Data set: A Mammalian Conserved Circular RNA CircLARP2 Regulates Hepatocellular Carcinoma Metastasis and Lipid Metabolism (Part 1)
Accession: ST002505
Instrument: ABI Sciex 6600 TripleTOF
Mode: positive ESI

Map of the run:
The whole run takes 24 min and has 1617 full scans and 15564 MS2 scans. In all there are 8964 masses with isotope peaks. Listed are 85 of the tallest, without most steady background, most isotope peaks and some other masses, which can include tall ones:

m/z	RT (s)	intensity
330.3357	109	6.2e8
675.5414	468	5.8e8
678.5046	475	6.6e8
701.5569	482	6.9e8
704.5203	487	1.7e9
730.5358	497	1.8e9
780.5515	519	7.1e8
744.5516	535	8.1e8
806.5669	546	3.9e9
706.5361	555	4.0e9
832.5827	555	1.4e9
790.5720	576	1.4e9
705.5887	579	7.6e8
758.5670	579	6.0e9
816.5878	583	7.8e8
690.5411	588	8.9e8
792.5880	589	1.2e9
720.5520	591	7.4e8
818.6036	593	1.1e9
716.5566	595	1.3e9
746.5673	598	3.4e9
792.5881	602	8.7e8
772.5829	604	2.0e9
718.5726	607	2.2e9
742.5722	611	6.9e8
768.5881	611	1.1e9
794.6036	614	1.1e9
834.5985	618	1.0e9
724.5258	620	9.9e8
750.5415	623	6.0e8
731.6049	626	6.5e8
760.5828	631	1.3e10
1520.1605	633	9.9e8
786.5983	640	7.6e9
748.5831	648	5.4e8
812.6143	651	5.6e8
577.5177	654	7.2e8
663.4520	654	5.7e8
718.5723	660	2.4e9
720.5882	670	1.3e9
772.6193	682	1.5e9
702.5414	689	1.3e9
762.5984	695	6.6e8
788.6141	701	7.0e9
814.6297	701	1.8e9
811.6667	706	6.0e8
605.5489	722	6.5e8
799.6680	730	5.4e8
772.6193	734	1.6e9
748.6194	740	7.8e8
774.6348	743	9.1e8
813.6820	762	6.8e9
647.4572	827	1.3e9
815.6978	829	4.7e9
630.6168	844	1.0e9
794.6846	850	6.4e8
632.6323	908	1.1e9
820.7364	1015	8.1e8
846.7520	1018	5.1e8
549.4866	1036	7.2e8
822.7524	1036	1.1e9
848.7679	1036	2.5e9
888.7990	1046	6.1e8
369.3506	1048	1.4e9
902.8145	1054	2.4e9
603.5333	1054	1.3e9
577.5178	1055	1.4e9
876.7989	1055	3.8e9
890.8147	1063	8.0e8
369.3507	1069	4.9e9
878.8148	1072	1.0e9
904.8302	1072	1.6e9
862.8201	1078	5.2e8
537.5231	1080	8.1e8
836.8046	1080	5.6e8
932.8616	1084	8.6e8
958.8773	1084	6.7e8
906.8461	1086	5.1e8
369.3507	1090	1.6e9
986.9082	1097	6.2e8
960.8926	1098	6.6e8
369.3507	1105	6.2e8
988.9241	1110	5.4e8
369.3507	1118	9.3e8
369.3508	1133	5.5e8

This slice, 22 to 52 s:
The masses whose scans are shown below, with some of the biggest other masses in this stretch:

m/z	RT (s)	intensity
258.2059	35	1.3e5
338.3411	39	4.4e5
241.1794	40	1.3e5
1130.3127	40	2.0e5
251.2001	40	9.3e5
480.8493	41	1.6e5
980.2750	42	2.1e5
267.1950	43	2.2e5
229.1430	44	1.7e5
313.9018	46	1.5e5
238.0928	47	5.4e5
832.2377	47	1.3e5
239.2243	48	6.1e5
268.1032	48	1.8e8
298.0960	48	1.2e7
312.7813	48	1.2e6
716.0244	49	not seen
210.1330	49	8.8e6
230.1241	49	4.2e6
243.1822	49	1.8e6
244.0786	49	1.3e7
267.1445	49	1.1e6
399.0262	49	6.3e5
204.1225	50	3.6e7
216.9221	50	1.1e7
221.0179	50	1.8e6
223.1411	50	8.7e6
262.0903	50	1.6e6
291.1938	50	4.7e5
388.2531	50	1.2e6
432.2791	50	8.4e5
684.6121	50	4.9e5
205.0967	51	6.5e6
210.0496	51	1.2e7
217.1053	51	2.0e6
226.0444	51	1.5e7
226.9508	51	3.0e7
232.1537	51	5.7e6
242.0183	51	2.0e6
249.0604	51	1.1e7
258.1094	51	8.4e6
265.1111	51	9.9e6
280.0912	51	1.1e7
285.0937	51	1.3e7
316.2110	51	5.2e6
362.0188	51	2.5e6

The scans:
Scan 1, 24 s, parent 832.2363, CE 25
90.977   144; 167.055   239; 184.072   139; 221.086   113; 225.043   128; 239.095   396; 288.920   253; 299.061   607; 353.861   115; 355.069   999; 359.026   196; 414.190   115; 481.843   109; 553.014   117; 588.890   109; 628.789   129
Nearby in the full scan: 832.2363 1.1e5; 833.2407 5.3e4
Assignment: Reads as siloxane background ion. A better scan would help confirm this.

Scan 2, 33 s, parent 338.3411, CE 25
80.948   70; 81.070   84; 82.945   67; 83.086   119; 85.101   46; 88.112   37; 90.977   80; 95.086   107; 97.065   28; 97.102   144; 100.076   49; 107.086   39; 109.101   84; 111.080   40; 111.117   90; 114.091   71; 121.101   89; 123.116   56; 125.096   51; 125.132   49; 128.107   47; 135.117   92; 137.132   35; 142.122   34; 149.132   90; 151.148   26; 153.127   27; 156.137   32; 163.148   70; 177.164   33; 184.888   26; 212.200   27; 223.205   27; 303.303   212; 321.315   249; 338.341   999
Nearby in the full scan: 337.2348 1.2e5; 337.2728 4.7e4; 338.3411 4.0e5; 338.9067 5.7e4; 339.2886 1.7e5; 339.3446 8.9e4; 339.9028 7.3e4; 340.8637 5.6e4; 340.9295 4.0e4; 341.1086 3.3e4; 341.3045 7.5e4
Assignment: C22H44NO+; most likely C22H43NO as [M+H]+. No structure assigned. Class: Fatty Acyls.
Peak formulas, by exact mass: 338.341 precursor | 321.315 C22H41O+ loss of NH3 | 177.164 C13H21+ | 163.148 C12H19+ | 153.127 C10H17O+ | 151.148 C11H19+ | 149.132 C11H17+ | 142.122 C8H16NO+ | 137.132 C10H17+ | 135.117 C10H15+ | 128.107 C7H14NO+ | 125.132 C9H17+ | 125.096 C8H13O+ | 123.116 C9H15+ | 121.101 C9H13+ | 114.091 C6H12NO+ | 111.117 C8H15+ | 111.080 C7H11O+ | 109.101 C8H13+ | 107.086 C8H11+ | 100.076 C5H10NO+ | 97.102 C7H13+ | 97.065 C6H9O+ | 95.086 C7H11+ | 88.112 C5H14N+ | 85.101 C6H13+ | 83.086 C6H11+ | 81.070 C6H9+

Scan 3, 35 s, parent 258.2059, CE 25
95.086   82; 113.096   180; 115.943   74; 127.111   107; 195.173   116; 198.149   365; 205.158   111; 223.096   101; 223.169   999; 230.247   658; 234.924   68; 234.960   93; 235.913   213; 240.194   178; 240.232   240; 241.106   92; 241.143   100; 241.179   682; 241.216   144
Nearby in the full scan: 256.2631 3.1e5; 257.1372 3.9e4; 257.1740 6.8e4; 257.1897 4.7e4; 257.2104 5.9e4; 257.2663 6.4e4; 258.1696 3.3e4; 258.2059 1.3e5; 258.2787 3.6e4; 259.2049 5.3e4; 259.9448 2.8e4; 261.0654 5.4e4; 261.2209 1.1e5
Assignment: Ion formula C14H28NO3+; adduct and structure open.

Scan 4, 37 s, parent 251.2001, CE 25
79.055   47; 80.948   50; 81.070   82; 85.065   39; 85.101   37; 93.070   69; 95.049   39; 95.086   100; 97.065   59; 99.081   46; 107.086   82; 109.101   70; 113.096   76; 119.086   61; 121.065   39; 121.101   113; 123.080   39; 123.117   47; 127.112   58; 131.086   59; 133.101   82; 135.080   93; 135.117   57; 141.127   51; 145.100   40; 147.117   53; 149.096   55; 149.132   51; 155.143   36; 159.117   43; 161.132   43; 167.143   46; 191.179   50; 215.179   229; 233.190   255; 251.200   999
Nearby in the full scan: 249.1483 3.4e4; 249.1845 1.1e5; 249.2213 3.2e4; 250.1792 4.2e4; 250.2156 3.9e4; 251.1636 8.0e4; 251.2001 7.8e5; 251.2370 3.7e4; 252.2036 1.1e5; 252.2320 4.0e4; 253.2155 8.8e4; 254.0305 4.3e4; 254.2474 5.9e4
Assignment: Ion formula C16H27O2+; adduct and structure open.
Peak formulas, by exact mass: 251.200 precursor | 233.190 C16H25O+ loss of H2O | 215.179 C16H23+ loss of 2 H2O | 191.179 C14H23+ loss of C2H4O2 | 167.143 C11H19O+ loss of C5H8O | 161.132 C12H17+ loss of C4H10O2 | 155.143 C10H19O+ loss of C6H8O | 149.132 C11H17+ | 149.096 C10H13O+ | 147.117 C11H15+ | 141.127 C9H17O+ | 135.117 C10H15+ | 135.080 C9H11O+ | 133.101 C10H13+ | 131.086 C10H11+ | 127.112 C8H15O+ | 123.117 C9H15+ | 123.080 C8H11O+ | 121.101 C9H13+ | 121.065 C8H9O+ | 119.086 C9H11+ | 113.096 C7H13O+ | 109.101 C8H13+ | 107.086 C8H11+ | 99.081 C6H11O+ | 97.065 C6H9O+ | 95.086 C7H11+ | 95.049 C6H7O+ | 93.070 C7H9+ | 85.101 C6H13+ | 85.065 C5H9O+ | 81.070 C6H9+ | 79.055 C6H7+

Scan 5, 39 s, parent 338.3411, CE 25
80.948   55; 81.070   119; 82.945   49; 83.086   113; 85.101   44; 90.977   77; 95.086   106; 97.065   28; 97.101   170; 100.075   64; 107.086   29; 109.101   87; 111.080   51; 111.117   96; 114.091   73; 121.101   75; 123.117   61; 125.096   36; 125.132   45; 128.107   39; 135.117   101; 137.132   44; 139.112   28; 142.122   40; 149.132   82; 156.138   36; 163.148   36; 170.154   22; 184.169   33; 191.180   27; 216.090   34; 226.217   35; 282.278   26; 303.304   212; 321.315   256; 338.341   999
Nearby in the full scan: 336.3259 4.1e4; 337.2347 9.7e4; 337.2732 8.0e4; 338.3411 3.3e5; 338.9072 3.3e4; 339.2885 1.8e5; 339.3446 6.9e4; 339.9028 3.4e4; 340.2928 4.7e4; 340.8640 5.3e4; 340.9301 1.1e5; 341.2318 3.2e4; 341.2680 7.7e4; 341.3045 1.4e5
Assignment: C22H44NO+; most likely C22H43NO as [M+H]+. No structure assigned.
Peak formulas, by exact mass: 338.341 precursor | 321.315 C22H41O+ loss of NH3 | 226.217 C14H28NO+ | 184.169 C11H22NO+ | 170.154 C10H20NO+ | 163.148 C12H19+ | 156.138 C9H18NO+ | 149.132 C11H17+ | 142.122 C8H16NO+ | 139.112 C9H15O+ | 137.132 C10H17+ | 135.117 C10H15+ | 128.107 C7H14NO+ | 125.132 C9H17+ | 125.096 C8H13O+ | 123.117 C9H15+ | 121.101 C9H13+ | 114.091 C6H12NO+ | 111.117 C8H15+ | 111.080 C7H11O+ | 109.101 C8H13+ | 107.086 C8H11+ | 100.075 C5H10NO+ | 97.101 C7H13+ | 97.065 C6H9O+ | 95.086 C7H11+ | 85.101 C6H13+ | 83.086 C6H11+ | 81.070 C6H9+

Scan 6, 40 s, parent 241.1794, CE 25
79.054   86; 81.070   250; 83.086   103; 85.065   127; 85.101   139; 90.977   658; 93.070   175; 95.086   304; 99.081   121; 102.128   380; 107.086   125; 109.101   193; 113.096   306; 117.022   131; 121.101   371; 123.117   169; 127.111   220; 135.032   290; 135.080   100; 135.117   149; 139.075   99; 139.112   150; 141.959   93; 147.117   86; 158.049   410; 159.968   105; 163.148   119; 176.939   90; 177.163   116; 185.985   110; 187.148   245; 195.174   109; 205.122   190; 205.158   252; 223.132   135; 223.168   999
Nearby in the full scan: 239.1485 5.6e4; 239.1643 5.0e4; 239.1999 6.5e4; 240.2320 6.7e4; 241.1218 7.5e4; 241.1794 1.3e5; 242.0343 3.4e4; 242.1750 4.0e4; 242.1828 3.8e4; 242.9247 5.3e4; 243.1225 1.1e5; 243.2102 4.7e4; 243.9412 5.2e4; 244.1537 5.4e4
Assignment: Ion formula C14H25O3+; adduct and structure open.

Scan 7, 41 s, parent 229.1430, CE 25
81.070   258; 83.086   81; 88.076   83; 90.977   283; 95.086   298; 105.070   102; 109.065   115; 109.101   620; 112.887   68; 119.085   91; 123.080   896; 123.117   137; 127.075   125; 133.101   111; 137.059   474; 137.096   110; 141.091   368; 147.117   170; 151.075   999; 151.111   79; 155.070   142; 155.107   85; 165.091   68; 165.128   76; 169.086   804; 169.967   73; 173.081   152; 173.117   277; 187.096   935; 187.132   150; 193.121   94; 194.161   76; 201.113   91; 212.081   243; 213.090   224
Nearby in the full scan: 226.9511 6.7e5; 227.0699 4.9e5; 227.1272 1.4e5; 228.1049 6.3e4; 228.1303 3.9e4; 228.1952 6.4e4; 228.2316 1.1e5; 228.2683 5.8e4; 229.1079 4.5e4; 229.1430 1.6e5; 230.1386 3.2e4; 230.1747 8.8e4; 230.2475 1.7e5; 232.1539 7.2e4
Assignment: C12H21O4+; most likely C12H20O4 as [M+H]+. No structure assigned.
Peak formulas, by exact mass: 201.113 C10H17O4+ loss of C2H4 | 187.096 C9H15O4+ loss of C3H6 | 173.117 C9H17O3+ loss of C3H4O | 173.081 C8H13O4+ loss of C4H8 | 169.086 C9H13O3+ loss of C3H8O | 165.128 C11H17O+ loss of CH2O2 + H2O | 165.091 C10H13O2+ | 155.107 C9H15O2+ loss of C3H6O2 | 155.070 C8H11O3+ loss of C4H10O | 151.111 C10H15O+ loss of C2H6O3 | 151.075 C9H11O2+ | 147.117 C11H15+ | 141.091 C8H13O2+ loss of C4H8O2 | 137.096 C9H13O+ loss of C3H8O3 | 133.101 C10H13+ | 127.075 C7H11O2+ | 123.117 C9H15+ | 123.080 C8H11O+ | 119.085 C9H11+ | 109.101 C8H13+ | 109.065 C7H9O+ | 105.070 C8H9+ | 95.086 C7H11+ | 83.086 C6H11+ | 81.070 C6H9+

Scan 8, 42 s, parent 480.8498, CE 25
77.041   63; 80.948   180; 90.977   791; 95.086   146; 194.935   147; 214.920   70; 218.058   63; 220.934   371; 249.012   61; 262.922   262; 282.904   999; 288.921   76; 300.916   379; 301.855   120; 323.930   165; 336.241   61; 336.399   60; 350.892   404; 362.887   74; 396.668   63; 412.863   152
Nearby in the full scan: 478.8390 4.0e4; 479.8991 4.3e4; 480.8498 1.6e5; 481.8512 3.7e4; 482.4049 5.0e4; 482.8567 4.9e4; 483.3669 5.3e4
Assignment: Reads as inorganic or metal-containing ion.

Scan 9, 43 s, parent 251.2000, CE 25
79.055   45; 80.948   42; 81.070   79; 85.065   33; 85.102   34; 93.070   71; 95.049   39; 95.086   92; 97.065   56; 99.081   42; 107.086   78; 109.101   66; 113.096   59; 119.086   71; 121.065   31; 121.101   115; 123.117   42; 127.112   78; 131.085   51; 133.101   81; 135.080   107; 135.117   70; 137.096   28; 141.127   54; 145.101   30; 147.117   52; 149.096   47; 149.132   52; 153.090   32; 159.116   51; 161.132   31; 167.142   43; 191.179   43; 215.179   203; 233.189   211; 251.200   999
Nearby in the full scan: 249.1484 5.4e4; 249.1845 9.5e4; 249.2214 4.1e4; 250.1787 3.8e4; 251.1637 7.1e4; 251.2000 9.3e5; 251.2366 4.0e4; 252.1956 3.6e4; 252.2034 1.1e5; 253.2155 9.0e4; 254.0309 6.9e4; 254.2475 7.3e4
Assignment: Ion formula C16H27O2+; adduct and structure open.
Peak formulas, by exact mass: 251.200 precursor | 233.189 C16H25O+ loss of H2O | 215.179 C16H23+ loss of 2 H2O | 191.179 C14H23+ loss of C2H4O2 | 167.142 C11H19O+ loss of C5H8O | 161.132 C12H17+ loss of C4H10O2 | 153.090 C9H13O2+ loss of C7H14 | 149.132 C11H17+ | 149.096 C10H13O+ | 147.117 C11H15+ | 141.127 C9H17O+ | 137.096 C9H13O+ | 135.117 C10H15+ | 135.080 C9H11O+ | 133.101 C10H13+ | 131.085 C10H11+ | 127.112 C8H15O+ | 123.117 C9H15+ | 121.101 C9H13+ | 121.065 C8H9O+ | 119.086 C9H11+ | 113.096 C7H13O+ | 109.101 C8H13+ | 107.086 C8H11+ | 99.081 C6H11O+ | 97.065 C6H9O+ | 95.086 C7H11+ | 95.049 C6H7O+ | 93.070 C7H9+ | 85.102 C6H13+ | 85.065 C5H9O+ | 81.070 C6H9+ | 79.055 C6H7+

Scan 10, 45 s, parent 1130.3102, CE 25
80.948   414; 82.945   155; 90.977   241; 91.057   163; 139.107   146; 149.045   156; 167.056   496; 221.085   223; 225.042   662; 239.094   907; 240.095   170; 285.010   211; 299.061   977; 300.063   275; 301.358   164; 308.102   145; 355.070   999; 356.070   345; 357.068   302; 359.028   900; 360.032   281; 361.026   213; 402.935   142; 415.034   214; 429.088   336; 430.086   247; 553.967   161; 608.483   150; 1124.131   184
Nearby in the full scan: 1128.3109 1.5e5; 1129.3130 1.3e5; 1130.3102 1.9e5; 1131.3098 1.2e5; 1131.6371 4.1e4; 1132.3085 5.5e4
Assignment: Reads as siloxane background ion.

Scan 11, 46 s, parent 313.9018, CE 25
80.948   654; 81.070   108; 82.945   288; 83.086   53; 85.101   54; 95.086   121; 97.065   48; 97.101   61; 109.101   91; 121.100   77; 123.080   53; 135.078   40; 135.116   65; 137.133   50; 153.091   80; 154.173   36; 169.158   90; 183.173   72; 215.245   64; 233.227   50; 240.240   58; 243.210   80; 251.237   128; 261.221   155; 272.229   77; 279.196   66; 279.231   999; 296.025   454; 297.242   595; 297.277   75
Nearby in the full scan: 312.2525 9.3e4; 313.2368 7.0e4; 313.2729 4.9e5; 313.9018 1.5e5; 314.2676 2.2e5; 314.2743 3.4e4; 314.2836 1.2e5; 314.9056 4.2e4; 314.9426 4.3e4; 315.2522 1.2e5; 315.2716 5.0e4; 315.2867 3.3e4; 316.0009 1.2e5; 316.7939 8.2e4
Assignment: Fragments with one fitting formula: 109.101 C8H13+, 97.101 C7H13+, 95.086 C7H11+, 85.101 C6H13+, 83.086 C6H11+, 81.070 C6H9+. The spectrum may be mixed.

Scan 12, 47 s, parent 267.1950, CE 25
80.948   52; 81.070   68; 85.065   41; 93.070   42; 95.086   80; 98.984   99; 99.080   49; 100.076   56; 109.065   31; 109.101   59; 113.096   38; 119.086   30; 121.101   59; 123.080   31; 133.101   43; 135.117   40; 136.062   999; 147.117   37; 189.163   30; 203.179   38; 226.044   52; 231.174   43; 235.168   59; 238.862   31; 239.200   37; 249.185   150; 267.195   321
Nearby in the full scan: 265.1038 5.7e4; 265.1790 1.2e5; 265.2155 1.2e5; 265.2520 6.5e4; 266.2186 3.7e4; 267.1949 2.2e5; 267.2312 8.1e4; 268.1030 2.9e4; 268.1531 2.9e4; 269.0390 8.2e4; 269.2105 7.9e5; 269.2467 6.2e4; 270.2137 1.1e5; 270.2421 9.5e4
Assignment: Ion formula probably C16H27O3+. Much of the strong signal is not assigned to this ion.

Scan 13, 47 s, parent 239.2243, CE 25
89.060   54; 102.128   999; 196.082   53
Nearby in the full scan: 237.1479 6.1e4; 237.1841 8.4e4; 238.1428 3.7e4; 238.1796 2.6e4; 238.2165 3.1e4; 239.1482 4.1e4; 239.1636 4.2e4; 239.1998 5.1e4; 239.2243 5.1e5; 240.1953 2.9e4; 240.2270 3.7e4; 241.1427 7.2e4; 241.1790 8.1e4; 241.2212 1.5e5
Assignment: Fragments with one fitting formula: 102.128 C6H16N+.

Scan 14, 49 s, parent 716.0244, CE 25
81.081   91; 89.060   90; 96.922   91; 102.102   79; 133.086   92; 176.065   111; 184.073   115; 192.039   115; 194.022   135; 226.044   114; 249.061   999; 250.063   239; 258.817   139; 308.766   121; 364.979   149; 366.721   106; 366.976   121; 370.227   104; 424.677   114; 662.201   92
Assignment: Fragments with one fitting formula: 133.086 C6H13O3+, 102.102 C4H12N3+, 89.060 C4H9O2+.

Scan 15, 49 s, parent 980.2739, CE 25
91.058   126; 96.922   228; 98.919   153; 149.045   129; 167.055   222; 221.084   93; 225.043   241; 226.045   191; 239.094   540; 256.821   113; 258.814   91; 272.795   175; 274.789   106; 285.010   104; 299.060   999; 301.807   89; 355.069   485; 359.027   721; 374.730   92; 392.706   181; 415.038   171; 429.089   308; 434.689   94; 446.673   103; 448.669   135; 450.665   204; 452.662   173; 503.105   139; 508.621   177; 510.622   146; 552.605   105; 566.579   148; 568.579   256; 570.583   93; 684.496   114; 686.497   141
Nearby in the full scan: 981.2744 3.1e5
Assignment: Reads as siloxane background ion. A better scan would help confirm this.

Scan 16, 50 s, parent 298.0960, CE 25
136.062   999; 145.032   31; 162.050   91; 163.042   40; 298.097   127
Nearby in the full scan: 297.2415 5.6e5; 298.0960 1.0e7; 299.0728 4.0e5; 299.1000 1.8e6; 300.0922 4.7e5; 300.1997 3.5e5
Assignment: 5'-methylthioadenosine, CSCC1OC(n2cnc3c(N)ncnc32)C(O)C1O; C11H15N5O3S, [M+H]+. No standard was run. Class: 5'-deoxyribonucleosides.
Chance of each structure for C11H15N5O3S [M+H]+: 0.94 5'-methylthioadenosine, CSCC1OC(n2cnc3c(N)ncnc32)C(O)C1O | 0.06 not listed
Peak formulas, by exact mass: 298.097 precursor | 136.062 C5H6N5+ protonated adenine

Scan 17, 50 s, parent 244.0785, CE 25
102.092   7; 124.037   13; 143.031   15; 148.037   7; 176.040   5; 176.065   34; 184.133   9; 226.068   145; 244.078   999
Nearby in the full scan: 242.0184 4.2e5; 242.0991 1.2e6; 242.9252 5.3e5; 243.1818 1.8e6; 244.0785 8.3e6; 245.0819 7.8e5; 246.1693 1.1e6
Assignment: C8H15NNaO6+; most likely C8H15NO6 as [M+Na]+. No structure assigned.
Peak formulas, by exact mass: 244.078 precursor | 226.068 C8H13NNaO5+ loss of H2O | 143.031 C4H8NaO4+ | 124.037 C4H7NNaO2+ | 102.092 C5H12NO+

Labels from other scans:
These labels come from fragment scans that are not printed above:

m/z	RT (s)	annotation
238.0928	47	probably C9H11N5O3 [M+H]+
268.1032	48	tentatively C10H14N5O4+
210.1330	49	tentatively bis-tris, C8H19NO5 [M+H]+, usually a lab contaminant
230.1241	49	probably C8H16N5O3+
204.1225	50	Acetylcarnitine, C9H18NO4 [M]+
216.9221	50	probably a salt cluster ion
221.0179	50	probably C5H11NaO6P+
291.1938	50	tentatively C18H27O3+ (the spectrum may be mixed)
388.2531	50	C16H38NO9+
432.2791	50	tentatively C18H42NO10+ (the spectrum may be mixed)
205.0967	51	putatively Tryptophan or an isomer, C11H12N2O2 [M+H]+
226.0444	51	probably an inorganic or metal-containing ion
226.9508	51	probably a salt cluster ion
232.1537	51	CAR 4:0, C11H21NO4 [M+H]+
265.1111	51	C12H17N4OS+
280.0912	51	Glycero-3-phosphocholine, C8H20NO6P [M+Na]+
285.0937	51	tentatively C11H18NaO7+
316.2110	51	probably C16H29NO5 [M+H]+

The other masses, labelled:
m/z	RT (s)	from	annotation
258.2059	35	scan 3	probably C14H28NO3+
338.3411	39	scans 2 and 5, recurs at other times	probably C22H43NO [M+H]+ (perhaps background, or a peak's tail)
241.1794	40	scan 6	probably C14H25O3+
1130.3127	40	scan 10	probably a siloxane background ion
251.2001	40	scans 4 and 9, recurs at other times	C16H27O2+ (perhaps background, or a peak's tail)
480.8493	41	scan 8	probably an inorganic or metal-containing ion
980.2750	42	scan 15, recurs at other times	probably a siloxane background ion (perhaps background, or a peak's tail)
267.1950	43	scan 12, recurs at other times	tentatively C16H27O3+ (the spectrum may be mixed) (perhaps background, or a peak's tail)
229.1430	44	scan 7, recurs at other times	probably C12H20O4 [M+H]+ (perhaps background, or a peak's tail)
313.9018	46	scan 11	unassigned
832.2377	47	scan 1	probably a siloxane background ion
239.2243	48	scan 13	unassigned
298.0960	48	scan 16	5'-methylthioadenosine, C11H15N5O3S [M+H]+
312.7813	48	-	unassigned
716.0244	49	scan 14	unassigned
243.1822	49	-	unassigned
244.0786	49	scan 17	probably C8H15NO6 [M+Na]+
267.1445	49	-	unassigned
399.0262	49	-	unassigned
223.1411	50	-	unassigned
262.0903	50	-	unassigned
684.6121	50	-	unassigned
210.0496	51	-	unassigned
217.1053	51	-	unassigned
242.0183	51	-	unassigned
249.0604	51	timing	probably [M+2Na-H]+ of the molecule that gives 205.0967 (putatively Tryptophan or an isomer)
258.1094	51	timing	probably [M+H]+ of the molecule that gives 280.0912 (Glycero-3-phosphocholine)
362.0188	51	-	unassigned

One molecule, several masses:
- At 51 s, 2 masses probably come from one molecule, Glycero-3-phosphocholine (C8H20NO6P): 280.0912 [M+Na]+ and 258.1094 [M+H]+.
- At 51 s, 2 masses probably come from one molecule, putatively Tryptophan or an isomer (C11H12N2O2): 205.0967 [M+H]+ and 249.0604 [M+2Na-H]+.